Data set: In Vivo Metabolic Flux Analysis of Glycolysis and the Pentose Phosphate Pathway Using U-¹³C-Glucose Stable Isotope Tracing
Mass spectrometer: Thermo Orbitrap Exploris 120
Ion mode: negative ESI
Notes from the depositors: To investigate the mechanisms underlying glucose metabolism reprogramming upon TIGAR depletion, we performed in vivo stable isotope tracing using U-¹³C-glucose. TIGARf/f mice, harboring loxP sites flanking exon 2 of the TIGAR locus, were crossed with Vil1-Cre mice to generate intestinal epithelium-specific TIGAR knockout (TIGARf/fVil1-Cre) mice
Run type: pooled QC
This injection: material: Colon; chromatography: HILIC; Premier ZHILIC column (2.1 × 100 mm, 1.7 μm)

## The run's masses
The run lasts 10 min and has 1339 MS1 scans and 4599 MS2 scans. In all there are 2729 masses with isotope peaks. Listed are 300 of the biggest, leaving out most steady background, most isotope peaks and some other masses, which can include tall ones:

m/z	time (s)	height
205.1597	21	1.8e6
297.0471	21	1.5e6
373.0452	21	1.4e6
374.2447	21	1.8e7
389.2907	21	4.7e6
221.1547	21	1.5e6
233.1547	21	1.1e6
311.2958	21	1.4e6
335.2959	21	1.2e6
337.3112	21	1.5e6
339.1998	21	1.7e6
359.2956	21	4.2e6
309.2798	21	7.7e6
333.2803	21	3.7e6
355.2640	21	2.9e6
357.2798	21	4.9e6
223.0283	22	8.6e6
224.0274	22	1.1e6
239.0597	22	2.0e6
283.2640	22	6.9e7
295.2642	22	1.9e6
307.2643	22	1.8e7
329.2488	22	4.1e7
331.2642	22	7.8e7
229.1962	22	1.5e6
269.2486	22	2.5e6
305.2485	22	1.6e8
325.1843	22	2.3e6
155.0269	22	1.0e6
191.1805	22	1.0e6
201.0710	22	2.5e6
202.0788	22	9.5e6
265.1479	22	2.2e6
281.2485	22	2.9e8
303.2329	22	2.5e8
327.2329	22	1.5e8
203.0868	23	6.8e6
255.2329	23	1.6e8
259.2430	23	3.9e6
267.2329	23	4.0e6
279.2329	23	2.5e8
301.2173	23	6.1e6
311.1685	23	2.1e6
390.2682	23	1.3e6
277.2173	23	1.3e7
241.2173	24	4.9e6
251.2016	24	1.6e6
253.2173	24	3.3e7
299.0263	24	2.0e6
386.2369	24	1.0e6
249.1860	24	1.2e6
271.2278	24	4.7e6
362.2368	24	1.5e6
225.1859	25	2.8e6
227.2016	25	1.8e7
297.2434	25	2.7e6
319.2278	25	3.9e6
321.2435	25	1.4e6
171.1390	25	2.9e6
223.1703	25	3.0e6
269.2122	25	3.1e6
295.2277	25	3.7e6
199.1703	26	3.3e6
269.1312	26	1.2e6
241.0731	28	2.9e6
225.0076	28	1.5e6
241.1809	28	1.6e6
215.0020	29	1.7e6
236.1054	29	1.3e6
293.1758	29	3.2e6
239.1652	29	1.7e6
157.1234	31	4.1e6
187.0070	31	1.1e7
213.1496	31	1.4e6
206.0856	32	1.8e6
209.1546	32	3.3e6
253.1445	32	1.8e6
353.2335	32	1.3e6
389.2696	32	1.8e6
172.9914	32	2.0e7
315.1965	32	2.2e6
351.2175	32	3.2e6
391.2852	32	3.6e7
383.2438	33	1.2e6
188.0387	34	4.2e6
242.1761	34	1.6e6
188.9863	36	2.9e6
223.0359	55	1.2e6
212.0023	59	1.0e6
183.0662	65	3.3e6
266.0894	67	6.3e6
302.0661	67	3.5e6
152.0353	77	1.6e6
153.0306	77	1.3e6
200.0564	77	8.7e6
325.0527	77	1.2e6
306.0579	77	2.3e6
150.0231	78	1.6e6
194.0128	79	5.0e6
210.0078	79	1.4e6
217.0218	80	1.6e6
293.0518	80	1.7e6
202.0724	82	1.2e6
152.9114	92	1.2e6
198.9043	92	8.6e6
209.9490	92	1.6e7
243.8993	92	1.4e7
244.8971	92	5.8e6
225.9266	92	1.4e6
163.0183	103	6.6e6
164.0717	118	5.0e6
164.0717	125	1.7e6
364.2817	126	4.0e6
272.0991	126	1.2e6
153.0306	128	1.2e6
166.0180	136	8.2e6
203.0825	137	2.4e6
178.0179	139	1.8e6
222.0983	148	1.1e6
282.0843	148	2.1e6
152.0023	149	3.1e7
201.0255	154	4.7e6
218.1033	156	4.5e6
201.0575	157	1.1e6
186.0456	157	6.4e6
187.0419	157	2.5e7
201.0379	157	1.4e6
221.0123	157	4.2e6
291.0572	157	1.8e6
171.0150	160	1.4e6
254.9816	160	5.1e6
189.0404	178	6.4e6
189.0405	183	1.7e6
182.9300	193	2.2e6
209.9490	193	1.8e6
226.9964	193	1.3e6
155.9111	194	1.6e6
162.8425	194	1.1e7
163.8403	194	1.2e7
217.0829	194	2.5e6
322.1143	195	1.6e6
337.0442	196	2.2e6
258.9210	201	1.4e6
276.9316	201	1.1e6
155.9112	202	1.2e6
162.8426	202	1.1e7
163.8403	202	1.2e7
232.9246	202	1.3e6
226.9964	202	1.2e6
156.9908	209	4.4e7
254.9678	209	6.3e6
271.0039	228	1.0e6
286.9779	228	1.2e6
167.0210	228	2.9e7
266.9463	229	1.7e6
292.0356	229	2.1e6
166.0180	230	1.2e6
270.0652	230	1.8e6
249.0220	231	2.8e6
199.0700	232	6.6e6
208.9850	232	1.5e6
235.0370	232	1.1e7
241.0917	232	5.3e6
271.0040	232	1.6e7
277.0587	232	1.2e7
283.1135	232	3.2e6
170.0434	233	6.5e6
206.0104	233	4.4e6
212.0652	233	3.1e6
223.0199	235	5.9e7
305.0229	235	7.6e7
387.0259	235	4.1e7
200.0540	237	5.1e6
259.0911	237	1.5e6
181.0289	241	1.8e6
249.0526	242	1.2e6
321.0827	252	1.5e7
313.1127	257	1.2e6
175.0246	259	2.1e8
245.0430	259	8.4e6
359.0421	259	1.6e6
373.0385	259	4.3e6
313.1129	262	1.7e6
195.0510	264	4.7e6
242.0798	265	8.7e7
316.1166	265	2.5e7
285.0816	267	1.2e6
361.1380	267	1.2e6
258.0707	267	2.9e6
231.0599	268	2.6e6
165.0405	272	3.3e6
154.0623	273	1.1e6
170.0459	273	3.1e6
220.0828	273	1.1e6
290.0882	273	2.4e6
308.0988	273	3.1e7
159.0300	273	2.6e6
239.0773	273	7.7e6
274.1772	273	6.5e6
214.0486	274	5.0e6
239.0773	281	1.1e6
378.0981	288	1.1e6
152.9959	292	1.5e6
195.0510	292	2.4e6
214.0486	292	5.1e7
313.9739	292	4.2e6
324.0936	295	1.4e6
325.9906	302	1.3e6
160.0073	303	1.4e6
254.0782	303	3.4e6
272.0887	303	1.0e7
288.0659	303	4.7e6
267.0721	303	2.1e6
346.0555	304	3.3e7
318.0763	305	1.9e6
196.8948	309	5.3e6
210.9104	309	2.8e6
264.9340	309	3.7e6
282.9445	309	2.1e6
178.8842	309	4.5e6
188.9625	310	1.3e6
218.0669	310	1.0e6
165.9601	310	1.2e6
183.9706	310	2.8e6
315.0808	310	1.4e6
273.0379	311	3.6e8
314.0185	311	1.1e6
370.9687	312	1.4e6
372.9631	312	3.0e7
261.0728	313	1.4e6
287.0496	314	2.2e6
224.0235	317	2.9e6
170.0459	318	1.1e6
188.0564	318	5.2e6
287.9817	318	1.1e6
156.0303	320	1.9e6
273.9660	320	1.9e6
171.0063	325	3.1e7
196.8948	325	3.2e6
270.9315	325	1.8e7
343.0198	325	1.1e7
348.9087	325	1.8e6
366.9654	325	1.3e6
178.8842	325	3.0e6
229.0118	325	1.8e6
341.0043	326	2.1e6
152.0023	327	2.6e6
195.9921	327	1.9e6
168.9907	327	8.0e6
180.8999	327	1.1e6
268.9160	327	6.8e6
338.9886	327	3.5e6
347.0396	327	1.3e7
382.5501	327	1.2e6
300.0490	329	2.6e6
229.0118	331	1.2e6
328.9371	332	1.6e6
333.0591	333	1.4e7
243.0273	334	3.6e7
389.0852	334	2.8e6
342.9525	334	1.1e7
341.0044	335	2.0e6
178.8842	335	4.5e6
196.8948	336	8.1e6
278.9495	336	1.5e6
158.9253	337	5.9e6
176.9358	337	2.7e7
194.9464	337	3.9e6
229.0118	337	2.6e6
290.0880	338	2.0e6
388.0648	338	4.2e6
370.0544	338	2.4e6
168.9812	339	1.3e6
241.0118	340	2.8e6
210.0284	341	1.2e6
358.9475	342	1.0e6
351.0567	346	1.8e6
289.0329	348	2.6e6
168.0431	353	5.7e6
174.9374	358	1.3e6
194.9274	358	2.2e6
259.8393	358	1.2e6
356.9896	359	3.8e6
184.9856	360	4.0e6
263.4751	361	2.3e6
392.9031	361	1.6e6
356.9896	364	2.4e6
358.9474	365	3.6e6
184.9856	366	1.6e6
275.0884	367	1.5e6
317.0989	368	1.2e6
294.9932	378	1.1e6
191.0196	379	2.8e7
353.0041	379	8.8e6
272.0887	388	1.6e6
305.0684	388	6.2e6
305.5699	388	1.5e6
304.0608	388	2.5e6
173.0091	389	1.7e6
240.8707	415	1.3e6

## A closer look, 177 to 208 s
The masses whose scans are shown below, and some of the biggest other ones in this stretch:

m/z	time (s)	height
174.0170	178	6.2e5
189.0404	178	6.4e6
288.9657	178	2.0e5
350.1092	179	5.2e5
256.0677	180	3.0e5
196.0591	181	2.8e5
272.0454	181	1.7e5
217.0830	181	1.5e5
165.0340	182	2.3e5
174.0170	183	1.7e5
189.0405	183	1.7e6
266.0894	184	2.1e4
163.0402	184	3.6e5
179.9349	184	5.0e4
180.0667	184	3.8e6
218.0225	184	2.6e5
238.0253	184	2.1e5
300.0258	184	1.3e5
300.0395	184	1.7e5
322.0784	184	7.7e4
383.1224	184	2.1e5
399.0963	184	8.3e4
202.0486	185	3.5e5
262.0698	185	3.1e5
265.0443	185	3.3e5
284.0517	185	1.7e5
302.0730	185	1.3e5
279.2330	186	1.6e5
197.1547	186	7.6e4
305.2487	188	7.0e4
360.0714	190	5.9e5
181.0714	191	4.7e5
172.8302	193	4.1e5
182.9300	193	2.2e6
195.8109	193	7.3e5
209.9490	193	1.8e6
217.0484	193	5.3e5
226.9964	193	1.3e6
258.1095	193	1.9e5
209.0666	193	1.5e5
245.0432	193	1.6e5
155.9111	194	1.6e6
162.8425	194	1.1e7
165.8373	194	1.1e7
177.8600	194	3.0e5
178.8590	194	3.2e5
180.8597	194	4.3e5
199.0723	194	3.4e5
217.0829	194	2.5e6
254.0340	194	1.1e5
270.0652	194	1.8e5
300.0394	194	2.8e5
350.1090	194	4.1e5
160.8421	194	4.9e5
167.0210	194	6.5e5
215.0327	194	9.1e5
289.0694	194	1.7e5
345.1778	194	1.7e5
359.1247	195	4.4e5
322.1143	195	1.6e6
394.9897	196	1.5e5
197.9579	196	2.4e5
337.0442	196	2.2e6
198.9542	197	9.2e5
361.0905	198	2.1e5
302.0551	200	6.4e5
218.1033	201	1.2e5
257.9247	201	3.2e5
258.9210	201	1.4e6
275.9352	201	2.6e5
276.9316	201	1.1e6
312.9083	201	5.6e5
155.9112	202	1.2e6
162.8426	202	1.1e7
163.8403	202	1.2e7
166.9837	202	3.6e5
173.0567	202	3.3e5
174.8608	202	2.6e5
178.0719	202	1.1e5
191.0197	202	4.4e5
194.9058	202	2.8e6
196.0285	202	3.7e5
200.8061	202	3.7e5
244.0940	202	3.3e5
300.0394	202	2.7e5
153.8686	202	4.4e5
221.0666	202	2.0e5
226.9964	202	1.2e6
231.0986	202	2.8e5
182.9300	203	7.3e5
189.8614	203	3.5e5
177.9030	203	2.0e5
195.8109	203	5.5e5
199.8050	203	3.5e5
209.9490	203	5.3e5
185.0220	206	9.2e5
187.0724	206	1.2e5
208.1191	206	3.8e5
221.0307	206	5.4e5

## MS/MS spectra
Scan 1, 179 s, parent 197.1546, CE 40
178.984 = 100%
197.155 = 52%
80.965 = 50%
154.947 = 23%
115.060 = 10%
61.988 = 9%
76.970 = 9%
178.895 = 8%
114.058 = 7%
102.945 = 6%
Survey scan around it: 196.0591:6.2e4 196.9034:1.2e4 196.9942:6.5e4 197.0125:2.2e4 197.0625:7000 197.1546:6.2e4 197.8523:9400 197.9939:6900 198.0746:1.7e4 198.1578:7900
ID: Best ion formula, uncertain: C12H21O2-. Some main peaks are unassigned, so the spectrum may be mixed. The spectrum may be mixed.

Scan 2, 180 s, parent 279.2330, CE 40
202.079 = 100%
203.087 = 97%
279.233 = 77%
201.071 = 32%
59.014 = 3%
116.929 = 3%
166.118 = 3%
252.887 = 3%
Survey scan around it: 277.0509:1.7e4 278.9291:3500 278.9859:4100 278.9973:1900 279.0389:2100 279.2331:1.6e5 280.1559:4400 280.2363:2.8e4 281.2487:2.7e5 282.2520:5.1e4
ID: Best ion formula, uncertain: C18H31O2-. Some main peaks are unassigned, so the spectrum may be mixed.

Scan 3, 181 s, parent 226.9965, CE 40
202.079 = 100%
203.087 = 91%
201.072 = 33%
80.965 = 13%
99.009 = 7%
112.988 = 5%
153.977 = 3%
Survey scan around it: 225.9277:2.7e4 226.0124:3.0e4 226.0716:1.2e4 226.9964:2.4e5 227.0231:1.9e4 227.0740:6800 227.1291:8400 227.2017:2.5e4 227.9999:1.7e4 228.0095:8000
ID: Best ion formula, uncertain: C6H8ClO7-. This ion alone may not settle the call. Some main peaks are unassigned, so the spectrum may be mixed.

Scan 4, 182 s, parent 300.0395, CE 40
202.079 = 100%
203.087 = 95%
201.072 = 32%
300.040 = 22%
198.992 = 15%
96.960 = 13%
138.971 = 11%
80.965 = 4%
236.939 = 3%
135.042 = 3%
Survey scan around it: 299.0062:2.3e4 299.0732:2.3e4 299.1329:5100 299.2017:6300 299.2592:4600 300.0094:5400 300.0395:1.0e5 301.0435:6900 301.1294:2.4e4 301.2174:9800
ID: Neutral losses: C8H13NO5 to 96.960. The ion is C8H14NO9S-. Some main peaks are unassigned, so the spectrum may be mixed.

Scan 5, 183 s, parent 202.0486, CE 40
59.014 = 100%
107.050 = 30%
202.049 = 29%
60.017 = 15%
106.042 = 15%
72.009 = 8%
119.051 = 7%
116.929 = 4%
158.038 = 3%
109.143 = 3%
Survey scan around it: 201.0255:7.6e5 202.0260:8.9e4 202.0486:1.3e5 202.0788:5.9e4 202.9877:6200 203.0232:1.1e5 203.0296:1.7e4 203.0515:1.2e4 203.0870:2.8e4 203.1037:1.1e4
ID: [M+Na-2H]- of C9H11NO3; best candidate, uncertain: Tyrosine, NC(Cc1ccc(O)cc1)C(=O)O. This ion alone may not settle the call. Confidence 0.67. The spectrum may be mixed.

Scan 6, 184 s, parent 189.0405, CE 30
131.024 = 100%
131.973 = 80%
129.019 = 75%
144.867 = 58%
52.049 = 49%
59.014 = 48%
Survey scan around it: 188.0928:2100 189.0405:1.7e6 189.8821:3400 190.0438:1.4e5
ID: Neutral losses: C2H4O2 to 129.019. Best ion formula, uncertain: C7H9O6-. Some main peaks are unassigned, so the spectrum may be mixed.

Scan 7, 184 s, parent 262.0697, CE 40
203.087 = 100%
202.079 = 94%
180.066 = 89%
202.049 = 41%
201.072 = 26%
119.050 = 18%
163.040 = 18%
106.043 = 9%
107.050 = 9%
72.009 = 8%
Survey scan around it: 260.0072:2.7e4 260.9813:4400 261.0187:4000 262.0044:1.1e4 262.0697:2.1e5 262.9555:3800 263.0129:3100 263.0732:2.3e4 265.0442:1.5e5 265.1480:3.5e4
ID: Appears at about the same time as scan 5, and together they fit one molecule, C9H11NO3, as [M+Na-2H]- there and [M-H+CH3COONa]- here. Without that clue: Neutral losses: C2H4O2 to 202.049. Low-mass fragments fit 119.050 C8H7O-, 107.050 C7H7O-, 72.009 C2H2NO2-. Formula: undetermined. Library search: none.

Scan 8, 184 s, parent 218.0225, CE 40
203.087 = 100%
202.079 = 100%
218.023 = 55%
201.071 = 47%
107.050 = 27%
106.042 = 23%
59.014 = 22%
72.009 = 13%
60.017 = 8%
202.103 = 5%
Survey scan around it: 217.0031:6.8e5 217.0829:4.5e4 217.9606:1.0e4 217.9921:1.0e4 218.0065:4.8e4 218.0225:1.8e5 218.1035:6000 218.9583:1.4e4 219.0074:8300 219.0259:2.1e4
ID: Low-mass fragments fit 107.050 C7H7O-, 72.009 C2H2NO2-, 59.014 C2H3O2-. Formula: undetermined. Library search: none.

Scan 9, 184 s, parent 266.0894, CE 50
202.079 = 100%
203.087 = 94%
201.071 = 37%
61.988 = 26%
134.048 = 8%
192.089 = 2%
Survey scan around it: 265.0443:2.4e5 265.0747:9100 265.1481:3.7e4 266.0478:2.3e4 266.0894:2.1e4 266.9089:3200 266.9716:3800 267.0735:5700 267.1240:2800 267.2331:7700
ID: Best ion formula, uncertain: C10H12N5O4-. Some main peaks are unassigned, so the spectrum may be mixed. The spectrum may be mixed.

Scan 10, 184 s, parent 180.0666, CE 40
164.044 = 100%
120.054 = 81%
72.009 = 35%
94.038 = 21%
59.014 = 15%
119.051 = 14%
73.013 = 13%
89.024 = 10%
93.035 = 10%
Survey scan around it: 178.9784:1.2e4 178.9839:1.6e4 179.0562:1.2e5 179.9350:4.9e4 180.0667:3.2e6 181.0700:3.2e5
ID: Elutes with scan 5, and the two masses fit one molecule, C9H11NO3, as [M+Na-2H]- there and [M-H]- here. The ion is then C9H10NO3-.

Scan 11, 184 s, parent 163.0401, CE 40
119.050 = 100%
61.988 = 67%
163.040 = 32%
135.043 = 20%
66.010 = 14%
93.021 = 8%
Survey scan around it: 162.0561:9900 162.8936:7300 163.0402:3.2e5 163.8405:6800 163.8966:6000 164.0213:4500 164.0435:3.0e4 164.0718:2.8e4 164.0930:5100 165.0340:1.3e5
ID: Neutral losses: CO2 to 119.050. The ion is C9H7O3-.

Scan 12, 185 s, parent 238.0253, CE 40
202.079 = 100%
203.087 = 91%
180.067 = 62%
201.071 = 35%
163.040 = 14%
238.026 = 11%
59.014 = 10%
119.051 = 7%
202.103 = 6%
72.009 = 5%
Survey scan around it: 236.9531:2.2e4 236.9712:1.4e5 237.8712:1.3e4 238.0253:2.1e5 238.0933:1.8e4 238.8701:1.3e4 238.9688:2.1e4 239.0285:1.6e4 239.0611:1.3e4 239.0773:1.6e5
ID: Low-mass fragments fit 72.009 C2H2NO2-, 59.014 C2H3O2-. Formula: undetermined. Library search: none.

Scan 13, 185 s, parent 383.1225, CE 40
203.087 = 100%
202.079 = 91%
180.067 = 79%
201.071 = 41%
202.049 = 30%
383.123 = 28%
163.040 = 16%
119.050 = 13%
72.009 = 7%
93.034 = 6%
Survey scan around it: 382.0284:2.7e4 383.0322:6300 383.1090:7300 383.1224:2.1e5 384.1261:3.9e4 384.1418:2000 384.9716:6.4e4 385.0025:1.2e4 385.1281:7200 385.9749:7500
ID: Elutes with scan 5, and together they fit one molecule, C9H11NO3, as [M+Na-2H]- there and [2M+Na-2H]- here. From this scan alone: Low-mass fragments fit 119.050 C8H7O-, 93.034 C6H5O-, 72.009 C2H2NO2-. Formula: undetermined. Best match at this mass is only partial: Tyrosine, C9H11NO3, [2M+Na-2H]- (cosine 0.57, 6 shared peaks).

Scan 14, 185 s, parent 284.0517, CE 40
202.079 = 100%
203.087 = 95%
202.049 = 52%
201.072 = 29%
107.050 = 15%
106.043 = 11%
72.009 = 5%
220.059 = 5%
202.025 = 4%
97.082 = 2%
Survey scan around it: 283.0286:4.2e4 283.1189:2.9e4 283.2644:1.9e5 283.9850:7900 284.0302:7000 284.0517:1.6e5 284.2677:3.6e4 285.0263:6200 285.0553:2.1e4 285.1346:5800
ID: Low-mass fragments fit 72.009 C2H2NO2-. Formula: undetermined. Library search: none.

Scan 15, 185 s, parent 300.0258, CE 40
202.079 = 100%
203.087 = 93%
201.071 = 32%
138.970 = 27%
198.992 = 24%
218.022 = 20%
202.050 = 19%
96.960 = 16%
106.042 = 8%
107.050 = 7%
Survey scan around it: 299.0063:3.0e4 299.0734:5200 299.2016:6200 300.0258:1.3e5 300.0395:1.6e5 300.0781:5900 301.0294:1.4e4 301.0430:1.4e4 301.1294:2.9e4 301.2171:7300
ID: Low-mass fragments fit 107.050 C7H7O-. Ranked ion formulas (unconfirmed): C16H11ClNOS-, score 0.71. Top candidate: [M-H]- of C16H12ClNOS. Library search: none. The spectrum may be mixed.

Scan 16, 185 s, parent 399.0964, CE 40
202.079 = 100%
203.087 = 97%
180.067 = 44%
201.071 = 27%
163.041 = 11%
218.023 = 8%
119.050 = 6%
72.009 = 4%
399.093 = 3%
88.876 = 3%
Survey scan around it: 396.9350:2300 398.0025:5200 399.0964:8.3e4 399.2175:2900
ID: Ranked ion formulas (unconfirmed): C17H20ClN2O7-, score 0.39. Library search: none.

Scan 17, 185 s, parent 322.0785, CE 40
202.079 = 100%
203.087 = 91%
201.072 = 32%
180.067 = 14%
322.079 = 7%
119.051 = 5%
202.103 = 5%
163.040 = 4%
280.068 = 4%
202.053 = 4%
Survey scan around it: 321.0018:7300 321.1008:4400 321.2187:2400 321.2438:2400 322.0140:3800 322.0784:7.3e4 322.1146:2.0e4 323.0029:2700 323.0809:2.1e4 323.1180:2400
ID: Ranked ion formulas (unconfirmed): C14H17N3O2PS-, score 0.16. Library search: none.

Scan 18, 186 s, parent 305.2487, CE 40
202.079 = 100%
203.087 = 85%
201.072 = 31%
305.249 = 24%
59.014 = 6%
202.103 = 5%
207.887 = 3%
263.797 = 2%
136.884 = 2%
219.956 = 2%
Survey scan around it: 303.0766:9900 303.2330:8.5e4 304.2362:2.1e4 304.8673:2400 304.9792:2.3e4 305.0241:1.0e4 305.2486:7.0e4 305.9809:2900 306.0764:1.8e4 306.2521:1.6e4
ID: Ion C20H33O2-, likely [M-H]- of C20H34O2; structure open. Some main peaks are unassigned, so the spectrum may be mixed.

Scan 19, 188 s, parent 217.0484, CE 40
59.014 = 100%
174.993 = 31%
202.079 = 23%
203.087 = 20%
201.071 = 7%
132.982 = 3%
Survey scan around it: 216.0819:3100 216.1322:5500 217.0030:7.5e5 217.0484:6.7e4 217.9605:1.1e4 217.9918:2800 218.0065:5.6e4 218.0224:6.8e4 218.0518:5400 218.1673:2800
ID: [M+Cl]- of C6H14O6; a weak lead is Mannitol, OCC(O)C(O)C(O)C(O)CO or something close to it. Confidence 0.55. The spectrum may be mixed.
Ranked candidates for C6H14O6 [M+Cl]-: Mannitol, OCC(O)C(O)C(O)C(O)CO: 0.22 | other: 0.78

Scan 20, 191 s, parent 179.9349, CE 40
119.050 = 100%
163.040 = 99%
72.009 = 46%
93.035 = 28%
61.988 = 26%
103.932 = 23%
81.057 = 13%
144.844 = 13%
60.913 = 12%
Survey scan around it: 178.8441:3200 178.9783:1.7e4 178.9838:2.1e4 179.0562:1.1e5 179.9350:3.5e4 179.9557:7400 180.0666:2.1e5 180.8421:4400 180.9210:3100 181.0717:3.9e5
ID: Formula: undetermined. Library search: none. The spectrum may be mixed.

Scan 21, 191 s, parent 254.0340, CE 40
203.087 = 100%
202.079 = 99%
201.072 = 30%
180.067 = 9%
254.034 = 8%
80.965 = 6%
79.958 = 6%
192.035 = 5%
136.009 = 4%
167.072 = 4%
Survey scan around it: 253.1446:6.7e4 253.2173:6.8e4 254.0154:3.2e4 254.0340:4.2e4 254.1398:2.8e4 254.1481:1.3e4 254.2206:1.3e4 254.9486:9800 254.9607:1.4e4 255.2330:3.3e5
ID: The ion is C7H12NO7S-. This ion alone may not settle the call. Some main peaks are unassigned, so the spectrum may be mixed. The spectrum may be mixed.

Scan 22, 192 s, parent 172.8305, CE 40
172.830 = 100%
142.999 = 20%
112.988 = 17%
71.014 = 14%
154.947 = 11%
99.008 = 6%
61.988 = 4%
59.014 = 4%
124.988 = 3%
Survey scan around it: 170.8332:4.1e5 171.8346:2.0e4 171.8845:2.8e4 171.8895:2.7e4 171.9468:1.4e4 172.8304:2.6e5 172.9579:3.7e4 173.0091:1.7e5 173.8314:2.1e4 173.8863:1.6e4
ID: Formula: undetermined. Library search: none.

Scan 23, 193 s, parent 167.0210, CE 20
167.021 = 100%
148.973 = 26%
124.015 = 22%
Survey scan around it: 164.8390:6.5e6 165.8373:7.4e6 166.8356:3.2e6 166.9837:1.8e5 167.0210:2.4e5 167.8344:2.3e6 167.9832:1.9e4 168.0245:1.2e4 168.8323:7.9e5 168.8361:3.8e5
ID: Neutral losses: HNCO to 124.015. Ion C5H3N4O3-, likely [M-H]- of C5H4N4O3; structure open. The spectrum may be mixed.

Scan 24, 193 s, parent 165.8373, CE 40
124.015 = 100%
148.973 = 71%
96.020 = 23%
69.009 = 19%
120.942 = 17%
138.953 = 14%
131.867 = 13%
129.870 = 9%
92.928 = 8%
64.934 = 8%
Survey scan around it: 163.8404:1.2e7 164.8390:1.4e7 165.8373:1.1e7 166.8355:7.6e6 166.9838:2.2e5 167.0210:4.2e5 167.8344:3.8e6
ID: Formula: undetermined. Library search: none.

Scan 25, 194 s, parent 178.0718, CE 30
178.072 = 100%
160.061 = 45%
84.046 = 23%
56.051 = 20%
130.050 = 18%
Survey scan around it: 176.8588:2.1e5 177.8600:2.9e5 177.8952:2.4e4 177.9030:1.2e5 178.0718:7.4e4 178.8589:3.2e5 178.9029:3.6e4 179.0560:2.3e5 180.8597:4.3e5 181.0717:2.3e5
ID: The ion is C6H12NO5-. Confidence 0.99.
Ranked candidates for C6H13NO5 [M-H]-: Tricine, O=C(O)CNC(CO)(CO)CO: 0.29 | 2-(2,3-dihydroxypropylamino)-3-hydroxypropanoic acid, O=C(O)C(CO)NCC(O)CO: 0.03 | other: 0.68

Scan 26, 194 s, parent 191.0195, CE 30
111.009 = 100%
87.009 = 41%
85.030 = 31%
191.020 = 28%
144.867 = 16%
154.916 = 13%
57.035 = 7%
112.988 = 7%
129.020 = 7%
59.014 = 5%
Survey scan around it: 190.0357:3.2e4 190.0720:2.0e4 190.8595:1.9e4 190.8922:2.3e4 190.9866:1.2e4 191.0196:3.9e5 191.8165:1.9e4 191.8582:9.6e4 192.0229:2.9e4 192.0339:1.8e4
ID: Citric acid, C6H8O7, [M-H]-, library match (level 2). SMILES O=C(O)CC(O)(CC(=O)O)C(=O)O

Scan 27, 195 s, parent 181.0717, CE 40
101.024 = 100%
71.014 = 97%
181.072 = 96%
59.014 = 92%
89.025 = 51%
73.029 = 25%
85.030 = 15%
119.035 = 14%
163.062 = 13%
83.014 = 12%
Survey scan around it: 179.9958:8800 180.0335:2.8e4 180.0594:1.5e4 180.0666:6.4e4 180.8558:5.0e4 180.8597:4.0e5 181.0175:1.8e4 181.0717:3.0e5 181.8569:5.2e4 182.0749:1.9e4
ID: C6H14O6, [M-H]-: Mannitol or an isomer (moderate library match). OCC(O)C(O)C(O)C(O)CO

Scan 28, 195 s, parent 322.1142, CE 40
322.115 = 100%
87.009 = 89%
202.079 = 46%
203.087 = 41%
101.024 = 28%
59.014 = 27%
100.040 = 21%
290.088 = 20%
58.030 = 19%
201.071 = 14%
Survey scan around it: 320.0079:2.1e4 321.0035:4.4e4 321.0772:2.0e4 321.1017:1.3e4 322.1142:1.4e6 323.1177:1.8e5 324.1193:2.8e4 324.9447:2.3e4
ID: Ion C12H20NO9-, likely [M-H]- of C12H21NO9; structure open. Confidence 0.96.
Ranked candidates for C12H21NO9 [M-H]-: COC1(C(=O)O)CC(O)C(NC(C)=O)C(C(O)C(O)CO)O1: 0.24 | COC(=O)C1(O)CC(O)C(NC(C)=O)C(C(O)C(O)CO)O1: 0.06 | COC(CO)C(O)C1OC(O)(C(=O)O)CC(O)C1NC(C)=O: 0.04 | COC(C(O)CO)C1OC(O)(C(=O)O)CC(O)C1NC(C)=O: 0.04 | other: 0.62

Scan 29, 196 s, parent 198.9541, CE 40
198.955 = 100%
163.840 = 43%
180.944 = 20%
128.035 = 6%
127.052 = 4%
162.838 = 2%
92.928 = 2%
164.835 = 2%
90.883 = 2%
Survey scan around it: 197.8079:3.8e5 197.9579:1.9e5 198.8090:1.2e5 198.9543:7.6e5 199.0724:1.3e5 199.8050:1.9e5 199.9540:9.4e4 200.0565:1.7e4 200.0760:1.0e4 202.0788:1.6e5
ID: Likely inorganic or metal-containing ion. Confidence 0.80.

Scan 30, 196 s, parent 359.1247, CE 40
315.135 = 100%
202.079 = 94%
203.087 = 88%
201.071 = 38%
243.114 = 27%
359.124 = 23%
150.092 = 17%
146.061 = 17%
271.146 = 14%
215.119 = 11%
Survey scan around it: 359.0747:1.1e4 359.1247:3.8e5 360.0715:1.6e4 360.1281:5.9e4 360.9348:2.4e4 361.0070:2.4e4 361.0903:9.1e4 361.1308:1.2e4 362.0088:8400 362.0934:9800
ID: Neutral losses: CO2 to 315.135. Low-mass fragments fit 150.092 C9H12NO-, 146.061 C9H8NO-. Ranked ion formulas (unconfirmed): C18H19N2O6-, score 0.88. Top candidate: [M-H]- of C18H20N2O6. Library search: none.

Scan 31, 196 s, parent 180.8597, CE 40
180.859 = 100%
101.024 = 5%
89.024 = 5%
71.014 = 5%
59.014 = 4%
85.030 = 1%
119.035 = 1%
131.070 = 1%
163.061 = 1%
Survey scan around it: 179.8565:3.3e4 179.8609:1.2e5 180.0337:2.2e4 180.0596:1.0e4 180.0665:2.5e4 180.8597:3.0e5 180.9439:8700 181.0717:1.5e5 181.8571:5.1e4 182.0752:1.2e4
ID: Formula: undetermined. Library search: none.

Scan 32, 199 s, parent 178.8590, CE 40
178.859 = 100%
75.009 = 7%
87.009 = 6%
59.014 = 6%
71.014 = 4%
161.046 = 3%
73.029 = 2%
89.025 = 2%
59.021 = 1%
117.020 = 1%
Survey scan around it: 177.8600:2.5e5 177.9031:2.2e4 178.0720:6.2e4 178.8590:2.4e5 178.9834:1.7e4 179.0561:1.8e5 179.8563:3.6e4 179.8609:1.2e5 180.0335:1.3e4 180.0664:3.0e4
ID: Formula: undetermined. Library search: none.

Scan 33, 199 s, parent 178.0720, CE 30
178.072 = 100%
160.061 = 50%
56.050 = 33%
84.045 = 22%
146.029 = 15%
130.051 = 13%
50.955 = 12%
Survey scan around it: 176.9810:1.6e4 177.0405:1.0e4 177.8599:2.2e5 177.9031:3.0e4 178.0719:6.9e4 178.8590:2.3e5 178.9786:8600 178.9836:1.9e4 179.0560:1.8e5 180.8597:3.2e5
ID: The ion is C6H12NO5-. Confidence 0.99.
Ranked candidates for C6H13NO5 [M-H]-: Tricine, O=C(O)CNC(CO)(CO)CO: 0.29 | 2-(2,3-dihydroxypropylamino)-3-hydroxypropanoic acid, O=C(O)C(CO)NCC(O)CO: 0.03 | other: 0.68

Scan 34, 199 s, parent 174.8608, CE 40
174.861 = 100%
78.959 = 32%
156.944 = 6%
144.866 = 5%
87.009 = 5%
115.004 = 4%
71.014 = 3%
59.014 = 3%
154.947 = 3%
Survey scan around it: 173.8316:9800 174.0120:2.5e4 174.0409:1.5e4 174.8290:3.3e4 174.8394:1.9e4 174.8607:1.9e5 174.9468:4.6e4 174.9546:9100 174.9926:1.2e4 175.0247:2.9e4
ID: Formula: undetermined. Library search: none.

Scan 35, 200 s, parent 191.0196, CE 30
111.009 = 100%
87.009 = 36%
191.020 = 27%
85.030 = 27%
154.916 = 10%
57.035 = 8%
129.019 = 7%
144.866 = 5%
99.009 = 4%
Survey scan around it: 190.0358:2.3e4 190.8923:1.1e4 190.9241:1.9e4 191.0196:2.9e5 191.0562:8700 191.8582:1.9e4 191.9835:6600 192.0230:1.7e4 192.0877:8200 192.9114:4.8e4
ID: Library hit: Citric acid; C6H8O7; [M-H]-; O=C(O)CC(O)(CC(=O)O)C(=O)O.

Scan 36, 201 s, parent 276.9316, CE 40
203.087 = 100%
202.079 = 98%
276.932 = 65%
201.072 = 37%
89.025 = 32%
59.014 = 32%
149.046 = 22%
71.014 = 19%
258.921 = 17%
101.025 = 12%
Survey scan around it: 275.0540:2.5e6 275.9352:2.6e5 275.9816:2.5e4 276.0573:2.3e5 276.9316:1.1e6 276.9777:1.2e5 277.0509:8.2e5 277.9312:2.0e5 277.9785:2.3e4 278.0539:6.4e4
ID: Neutral losses: H2O to 258.921. Low-mass fragments fit 71.014 C3H3O2-, 59.014 C2H3O2-. Formula: undetermined. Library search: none.

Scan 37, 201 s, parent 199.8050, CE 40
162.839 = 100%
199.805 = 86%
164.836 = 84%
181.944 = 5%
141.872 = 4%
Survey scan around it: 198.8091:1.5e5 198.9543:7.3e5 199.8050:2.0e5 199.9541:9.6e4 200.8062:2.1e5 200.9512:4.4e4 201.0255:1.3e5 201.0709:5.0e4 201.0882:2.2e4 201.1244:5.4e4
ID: Likely inorganic or metal-containing ion. Confidence 0.65.

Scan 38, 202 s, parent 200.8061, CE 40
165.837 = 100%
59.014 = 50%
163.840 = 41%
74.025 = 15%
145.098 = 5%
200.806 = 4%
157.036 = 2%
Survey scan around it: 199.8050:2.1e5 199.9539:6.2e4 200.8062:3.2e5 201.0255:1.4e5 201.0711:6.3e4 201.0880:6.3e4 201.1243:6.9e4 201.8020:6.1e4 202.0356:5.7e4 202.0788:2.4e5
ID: Likely inorganic or metal-containing ion. Confidence 0.80. The spectrum may be mixed.

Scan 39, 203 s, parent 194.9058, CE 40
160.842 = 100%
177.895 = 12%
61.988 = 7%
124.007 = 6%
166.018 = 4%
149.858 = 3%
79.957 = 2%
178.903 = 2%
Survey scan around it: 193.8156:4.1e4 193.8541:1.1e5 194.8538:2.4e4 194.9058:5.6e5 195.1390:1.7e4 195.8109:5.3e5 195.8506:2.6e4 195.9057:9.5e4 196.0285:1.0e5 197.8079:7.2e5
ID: Likely inorganic or metal-containing ion. Confidence 0.80.

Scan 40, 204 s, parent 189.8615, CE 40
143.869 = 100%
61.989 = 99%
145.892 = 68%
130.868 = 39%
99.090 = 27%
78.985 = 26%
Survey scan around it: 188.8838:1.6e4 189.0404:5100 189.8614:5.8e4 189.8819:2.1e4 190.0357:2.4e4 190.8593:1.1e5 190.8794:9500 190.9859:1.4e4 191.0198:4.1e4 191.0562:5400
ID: Likely inorganic or metal-containing ion. Confidence 0.80.

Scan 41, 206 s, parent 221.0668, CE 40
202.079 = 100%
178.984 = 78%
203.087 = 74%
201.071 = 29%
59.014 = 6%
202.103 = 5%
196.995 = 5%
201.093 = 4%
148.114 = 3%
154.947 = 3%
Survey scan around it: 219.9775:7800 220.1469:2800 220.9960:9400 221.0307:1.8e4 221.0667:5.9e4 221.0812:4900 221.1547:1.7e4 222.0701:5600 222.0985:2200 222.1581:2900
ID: Best ion formula, uncertain: C8H13O7-. This spectrum alone may not be enough to confirm it. Some main peaks are unassigned, so the spectrum may be mixed.

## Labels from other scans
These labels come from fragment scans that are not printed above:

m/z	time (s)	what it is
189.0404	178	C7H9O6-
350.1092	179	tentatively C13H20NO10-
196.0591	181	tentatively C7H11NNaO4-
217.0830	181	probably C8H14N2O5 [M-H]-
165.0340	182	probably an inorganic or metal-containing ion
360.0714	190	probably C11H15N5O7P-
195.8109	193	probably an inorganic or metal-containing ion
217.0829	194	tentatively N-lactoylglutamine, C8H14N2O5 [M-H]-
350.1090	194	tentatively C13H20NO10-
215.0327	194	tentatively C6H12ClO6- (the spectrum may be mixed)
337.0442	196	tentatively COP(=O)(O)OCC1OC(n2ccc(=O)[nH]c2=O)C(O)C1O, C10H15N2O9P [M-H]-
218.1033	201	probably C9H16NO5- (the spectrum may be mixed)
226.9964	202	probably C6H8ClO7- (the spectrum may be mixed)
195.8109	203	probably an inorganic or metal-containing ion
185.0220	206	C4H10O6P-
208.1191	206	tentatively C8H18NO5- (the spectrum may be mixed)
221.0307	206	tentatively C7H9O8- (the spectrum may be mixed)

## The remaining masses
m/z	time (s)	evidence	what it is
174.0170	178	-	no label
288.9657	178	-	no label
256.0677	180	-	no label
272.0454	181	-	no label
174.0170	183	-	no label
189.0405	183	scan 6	tentatively C7H9O6- (the spectrum may be mixed)
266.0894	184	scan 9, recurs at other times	tentatively C10H12N5O4- (the spectrum may be mixed) (perhaps background, or a peak's tail)
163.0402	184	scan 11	probably C9H7O3-
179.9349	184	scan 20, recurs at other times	no label (perhaps background, or a peak's tail)
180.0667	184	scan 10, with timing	probably [M-H]- of the molecule that gives 202.0486 (tentatively Tyrosine)
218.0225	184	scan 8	no label
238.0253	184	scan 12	no label
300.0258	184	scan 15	no label
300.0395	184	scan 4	probably C8H14NO9S- (the spectrum may be mixed)
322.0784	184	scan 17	no label
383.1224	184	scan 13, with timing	probably [2M+Na-2H]- of the molecule that gives 202.0486 (tentatively Tyrosine)
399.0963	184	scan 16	no label
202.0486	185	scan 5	tentatively Tyrosine, C9H11NO3 [M+Na-2H]- (the spectrum may be mixed)
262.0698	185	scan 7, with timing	probably [M-H+CH3COONa]- of the molecule that gives 202.0486 (tentatively Tyrosine)
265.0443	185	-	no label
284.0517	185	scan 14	no label
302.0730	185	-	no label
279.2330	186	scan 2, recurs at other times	tentatively C18H31O2- (the spectrum may be mixed) (perhaps background, or a peak's tail)
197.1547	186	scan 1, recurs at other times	tentatively C12H21O2- (the spectrum may be mixed) (perhaps background, or a peak's tail)
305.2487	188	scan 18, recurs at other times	probably C20H34O2 [M-H]- (the spectrum may be mixed) (perhaps background, or a peak's tail)
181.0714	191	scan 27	tentatively Mannitol or an isomer, C6H14O6 [M-H]-
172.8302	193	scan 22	no label
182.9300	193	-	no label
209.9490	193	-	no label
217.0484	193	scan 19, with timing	probably [M+Cl]- of the molecule that gives 181.0714 (tentatively Mannitol or an isomer)
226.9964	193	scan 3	tentatively C6H8ClO7- (the spectrum may be mixed)
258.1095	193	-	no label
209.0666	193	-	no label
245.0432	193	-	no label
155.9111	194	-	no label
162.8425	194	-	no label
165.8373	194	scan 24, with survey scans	probably an isotope peak of 163.8403
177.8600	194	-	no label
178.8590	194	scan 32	no label
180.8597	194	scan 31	no label
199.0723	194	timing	probably [M-H-H2O]- of the molecule that gives 217.0829 (tentatively N-lactoylglutamine)
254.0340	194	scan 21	probably C7H12NO7S- (the spectrum may be mixed)
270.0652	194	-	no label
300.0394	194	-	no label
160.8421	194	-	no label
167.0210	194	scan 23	probably C5H4N4O3 [M-H]- (the spectrum may be mixed)
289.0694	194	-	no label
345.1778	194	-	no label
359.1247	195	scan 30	no label
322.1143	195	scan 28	probably C12H21NO9 [M-H]-
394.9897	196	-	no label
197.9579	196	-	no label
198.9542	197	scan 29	probably an inorganic or metal-containing ion
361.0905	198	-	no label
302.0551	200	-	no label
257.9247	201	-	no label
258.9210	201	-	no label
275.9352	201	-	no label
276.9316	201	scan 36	no label
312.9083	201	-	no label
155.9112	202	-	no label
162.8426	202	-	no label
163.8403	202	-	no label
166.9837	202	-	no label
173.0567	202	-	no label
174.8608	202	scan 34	no label
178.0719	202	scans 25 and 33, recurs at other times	C6H12NO5- (perhaps background, or a peak's tail)
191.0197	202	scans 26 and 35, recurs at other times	putatively Citric acid, C6H8O7 [M-H]- (perhaps background, or a peak's tail)
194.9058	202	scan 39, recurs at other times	probably an inorganic or metal-containing ion (perhaps background, or a peak's tail)
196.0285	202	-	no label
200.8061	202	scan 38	probably an inorganic or metal-containing ion
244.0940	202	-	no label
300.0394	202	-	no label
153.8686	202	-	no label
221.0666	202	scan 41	tentatively C8H13O7- (the spectrum may be mixed)
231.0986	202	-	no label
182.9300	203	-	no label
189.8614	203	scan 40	probably an inorganic or metal-containing ion
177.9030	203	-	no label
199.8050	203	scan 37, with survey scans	probably an isotope peak of 197.8079
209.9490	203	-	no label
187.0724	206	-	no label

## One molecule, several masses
- At 185 s, 4 masses probably come from one molecule, tentatively Tyrosine (C9H11NO3): 202.0486 [M+Na-2H]-, 180.0667 [M-H]-, 262.0698 [M-H+CH3COONa]- and 383.1224 [2M+Na-2H]-.
- At 191 s, 2 masses probably come from one molecule, tentatively Mannitol or an isomer (C6H14O6): 181.0714 [M-H]- and 217.0484 [M+Cl]-.
- At 194 s, 2 masses probably come from one molecule, tentatively N-lactoylglutamine (C8H14N2O5): 217.0829 [M-H]- and 199.0723 [M-H-H2O]-.